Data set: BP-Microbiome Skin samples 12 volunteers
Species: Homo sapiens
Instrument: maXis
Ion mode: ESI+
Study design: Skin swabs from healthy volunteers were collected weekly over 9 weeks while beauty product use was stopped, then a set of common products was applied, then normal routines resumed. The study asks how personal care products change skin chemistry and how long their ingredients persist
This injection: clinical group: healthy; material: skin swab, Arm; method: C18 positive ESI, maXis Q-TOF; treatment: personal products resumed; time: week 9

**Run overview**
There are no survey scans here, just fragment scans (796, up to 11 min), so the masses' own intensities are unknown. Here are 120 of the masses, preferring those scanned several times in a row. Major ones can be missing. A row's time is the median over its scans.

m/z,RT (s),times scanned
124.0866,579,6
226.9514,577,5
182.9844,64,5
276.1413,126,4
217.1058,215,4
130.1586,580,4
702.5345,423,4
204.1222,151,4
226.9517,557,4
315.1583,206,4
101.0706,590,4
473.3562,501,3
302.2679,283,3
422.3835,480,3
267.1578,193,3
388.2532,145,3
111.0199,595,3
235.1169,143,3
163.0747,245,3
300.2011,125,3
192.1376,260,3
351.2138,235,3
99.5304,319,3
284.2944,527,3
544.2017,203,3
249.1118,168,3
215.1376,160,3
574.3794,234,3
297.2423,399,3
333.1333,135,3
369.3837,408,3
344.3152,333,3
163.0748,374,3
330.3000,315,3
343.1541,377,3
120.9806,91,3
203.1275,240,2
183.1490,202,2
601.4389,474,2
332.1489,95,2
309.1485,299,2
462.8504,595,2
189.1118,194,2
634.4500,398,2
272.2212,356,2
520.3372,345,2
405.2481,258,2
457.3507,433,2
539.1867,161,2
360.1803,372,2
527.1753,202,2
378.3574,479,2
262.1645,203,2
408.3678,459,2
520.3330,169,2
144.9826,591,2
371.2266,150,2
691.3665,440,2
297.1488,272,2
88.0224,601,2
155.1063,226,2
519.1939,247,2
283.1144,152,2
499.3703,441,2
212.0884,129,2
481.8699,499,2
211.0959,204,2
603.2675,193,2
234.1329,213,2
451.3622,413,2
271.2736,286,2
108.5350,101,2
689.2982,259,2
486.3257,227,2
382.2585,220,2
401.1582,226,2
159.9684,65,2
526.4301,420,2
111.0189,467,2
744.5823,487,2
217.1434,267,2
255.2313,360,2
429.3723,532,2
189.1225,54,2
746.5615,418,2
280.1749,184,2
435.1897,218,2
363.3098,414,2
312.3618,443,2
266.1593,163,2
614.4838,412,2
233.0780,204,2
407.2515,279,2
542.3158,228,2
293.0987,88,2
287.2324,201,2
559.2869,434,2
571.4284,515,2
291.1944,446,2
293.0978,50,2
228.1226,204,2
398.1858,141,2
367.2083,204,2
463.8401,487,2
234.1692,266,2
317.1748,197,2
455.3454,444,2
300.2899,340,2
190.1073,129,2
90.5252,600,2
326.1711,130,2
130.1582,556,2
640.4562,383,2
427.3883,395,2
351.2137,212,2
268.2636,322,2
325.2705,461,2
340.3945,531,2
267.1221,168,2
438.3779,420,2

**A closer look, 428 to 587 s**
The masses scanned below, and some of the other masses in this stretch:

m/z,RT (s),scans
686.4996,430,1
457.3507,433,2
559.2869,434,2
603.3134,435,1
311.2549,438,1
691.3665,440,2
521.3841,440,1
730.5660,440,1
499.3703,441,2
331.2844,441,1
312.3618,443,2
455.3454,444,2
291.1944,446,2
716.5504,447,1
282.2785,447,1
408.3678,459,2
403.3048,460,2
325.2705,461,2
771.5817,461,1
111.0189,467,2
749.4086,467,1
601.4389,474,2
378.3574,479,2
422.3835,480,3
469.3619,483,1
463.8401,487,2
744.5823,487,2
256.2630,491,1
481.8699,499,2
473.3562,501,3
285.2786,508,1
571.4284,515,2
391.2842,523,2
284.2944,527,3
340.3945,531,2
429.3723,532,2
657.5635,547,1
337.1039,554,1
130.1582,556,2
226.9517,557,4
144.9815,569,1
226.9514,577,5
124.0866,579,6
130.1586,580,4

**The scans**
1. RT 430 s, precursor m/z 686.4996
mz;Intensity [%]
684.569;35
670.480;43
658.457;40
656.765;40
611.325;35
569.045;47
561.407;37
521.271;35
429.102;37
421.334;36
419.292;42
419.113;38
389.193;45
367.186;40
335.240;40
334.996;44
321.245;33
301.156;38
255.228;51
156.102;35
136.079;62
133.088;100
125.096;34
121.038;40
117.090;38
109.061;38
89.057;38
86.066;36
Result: Tentative composition C34H72NO12+. A better scan would help confirm this.

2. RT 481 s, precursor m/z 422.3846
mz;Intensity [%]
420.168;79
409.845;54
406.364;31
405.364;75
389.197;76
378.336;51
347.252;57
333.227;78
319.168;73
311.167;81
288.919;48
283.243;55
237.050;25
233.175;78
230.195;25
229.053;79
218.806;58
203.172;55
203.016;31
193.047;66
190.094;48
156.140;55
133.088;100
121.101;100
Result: Tentative composition C23H52NO5+. A better scan would help confirm this. Some main peaks are unassigned, so the spectrum may be mixed.

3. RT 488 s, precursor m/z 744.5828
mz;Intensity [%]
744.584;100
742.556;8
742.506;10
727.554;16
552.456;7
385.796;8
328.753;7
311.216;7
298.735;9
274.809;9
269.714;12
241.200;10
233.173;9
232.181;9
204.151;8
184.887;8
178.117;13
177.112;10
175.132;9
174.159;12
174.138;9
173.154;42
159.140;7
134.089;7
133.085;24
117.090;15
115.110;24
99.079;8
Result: Losses from the precursor: NH3 to 727.554.

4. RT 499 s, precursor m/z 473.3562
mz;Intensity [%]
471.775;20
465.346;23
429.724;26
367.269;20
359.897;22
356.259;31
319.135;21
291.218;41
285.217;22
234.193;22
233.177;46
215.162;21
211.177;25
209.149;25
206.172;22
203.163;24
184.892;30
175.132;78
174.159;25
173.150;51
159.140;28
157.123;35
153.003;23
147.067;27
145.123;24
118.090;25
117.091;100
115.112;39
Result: By mass alone: 174.159 C8H20N3O+, 157.123 C9H17O2+.

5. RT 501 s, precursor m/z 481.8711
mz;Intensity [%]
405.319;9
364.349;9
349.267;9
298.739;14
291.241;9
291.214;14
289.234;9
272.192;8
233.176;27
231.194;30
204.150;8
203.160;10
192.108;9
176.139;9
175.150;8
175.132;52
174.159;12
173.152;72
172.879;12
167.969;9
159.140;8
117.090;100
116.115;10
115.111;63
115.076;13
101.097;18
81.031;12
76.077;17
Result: By mass alone: 174.159 C8H20N3O+, 76.077 C3H10NO+.

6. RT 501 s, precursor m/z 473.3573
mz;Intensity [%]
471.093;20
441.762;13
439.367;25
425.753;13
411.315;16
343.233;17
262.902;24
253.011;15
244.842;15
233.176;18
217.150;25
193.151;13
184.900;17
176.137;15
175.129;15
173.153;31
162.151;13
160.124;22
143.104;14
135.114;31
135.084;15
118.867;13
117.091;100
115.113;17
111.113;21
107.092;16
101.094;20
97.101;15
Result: Losses from the precursor: H2S to 439.367. By mass alone: 115.113 C7H15O+, 97.101 C7H13+.

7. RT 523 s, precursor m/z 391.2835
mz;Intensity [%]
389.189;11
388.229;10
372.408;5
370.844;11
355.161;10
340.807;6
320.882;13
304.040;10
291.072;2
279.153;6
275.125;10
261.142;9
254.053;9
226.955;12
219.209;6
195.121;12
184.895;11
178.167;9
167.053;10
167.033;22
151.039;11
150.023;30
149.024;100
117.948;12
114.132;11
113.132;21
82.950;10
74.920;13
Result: Likely formula C24H38O4 ([M+H]+, ion C24H39O4+). Some main peaks are unassigned, so the spectrum may be mixed.

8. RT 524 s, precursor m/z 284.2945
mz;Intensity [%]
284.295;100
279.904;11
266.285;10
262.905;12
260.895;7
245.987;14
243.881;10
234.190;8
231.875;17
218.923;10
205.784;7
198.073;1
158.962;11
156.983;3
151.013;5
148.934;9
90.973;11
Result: Tentative composition C18H38NO+.

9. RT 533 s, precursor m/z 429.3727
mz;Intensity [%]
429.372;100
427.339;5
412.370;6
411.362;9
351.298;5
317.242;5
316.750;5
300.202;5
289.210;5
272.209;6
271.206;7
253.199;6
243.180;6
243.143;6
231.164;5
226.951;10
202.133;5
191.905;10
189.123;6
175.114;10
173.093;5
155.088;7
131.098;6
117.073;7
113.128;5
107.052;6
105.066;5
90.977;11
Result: Tentative composition C29H49O2+.

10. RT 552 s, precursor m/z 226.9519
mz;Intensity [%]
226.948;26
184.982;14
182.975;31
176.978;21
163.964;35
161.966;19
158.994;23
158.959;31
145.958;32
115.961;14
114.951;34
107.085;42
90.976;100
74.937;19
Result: Reads as salt cluster ion. A better scan would help confirm this.

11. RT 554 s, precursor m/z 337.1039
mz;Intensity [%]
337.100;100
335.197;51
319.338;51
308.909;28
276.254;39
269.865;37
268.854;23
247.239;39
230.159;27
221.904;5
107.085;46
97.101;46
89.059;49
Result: By mass alone: 97.101 C7H13+, 89.059 C4H9O2+.

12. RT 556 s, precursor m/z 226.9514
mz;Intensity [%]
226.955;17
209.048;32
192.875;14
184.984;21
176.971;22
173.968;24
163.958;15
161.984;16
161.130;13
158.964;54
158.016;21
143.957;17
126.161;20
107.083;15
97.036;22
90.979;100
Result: Reads as salt cluster ion. A better scan would help confirm this.

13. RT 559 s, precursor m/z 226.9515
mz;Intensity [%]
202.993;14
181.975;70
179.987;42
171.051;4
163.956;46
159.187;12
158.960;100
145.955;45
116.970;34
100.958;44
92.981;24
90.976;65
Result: Reads as salt cluster ion. A better scan would help confirm this.

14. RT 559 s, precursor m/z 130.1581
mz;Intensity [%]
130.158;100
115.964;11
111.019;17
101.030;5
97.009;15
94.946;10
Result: Tentative composition C8H20N+. A better scan would help confirm this.

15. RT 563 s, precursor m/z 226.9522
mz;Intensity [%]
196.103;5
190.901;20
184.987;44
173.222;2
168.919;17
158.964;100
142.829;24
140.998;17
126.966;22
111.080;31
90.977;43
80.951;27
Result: Reads as salt cluster ion. A better scan would help confirm this.

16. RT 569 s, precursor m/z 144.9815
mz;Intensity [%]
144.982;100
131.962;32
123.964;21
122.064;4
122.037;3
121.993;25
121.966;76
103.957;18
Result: Reads as inorganic or metal-containing ion.

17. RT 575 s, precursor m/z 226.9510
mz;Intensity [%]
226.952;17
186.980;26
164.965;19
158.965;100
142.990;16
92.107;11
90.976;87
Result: Reads as salt cluster ion.

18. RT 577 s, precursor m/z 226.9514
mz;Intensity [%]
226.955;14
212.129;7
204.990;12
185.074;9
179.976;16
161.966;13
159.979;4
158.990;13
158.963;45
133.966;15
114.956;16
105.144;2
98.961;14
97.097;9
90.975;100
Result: Reads as salt cluster ion.

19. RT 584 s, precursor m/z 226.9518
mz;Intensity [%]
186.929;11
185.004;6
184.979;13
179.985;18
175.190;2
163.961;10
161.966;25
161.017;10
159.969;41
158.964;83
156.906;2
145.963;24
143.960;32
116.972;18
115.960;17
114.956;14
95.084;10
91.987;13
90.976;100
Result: Reads as salt cluster ion. A better scan would help confirm this.

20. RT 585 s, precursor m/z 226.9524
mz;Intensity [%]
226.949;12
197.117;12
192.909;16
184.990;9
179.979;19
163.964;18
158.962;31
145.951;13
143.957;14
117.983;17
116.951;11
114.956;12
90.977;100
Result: Reads as salt cluster ion.

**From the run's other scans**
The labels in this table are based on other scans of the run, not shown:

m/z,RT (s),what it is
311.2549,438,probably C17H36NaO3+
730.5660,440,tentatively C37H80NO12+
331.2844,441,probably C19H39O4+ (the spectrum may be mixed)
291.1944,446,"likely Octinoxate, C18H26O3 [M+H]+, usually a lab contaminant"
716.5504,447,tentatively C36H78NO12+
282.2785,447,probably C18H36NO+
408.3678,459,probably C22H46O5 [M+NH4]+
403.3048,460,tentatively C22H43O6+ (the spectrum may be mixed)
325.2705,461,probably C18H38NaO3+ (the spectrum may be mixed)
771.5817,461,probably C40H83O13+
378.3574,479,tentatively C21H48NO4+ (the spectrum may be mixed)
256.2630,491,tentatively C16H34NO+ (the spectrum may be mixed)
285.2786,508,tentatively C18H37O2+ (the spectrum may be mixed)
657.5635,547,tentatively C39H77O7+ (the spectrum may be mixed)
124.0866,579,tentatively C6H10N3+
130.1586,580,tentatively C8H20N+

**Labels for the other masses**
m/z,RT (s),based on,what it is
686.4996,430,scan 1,tentatively C34H72NO12+
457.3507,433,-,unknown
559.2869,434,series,"probably an ethoxylated polymer, one of a series 44.026 Da apart in neutral mass"
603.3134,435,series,"probably an ethoxylated polymer, one of a series 44.026 Da apart in neutral mass"
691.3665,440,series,"probably an ethoxylated polymer, one of a series 44.026 Da apart in neutral mass"
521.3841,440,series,"probably an ethoxylated polymer, one of a series 44.026 Da apart in neutral mass"
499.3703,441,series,"probably an ethoxylated polymer, one of a series 44.026 Da apart in neutral mass"
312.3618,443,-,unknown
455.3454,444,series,"probably an ethoxylated polymer, one of a series 44.026 Da apart in neutral mass"
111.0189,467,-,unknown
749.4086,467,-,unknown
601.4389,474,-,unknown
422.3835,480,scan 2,tentatively C23H52NO5+ (the spectrum may be mixed)
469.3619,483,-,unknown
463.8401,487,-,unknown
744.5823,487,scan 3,unknown
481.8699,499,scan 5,unknown
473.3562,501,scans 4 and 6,unknown
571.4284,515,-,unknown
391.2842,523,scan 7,probably C24H38O4 [M+H]+ (the spectrum may be mixed)
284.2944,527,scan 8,tentatively C18H38NO+
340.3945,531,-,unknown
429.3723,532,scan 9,tentatively C29H49O2+
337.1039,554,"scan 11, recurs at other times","unknown (perhaps background, or a peak's tail)"
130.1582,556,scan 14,tentatively C8H20N+
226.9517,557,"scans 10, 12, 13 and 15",probably a salt cluster ion
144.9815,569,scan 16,probably an inorganic or metal-containing ion
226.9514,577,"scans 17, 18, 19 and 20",probably a salt cluster ion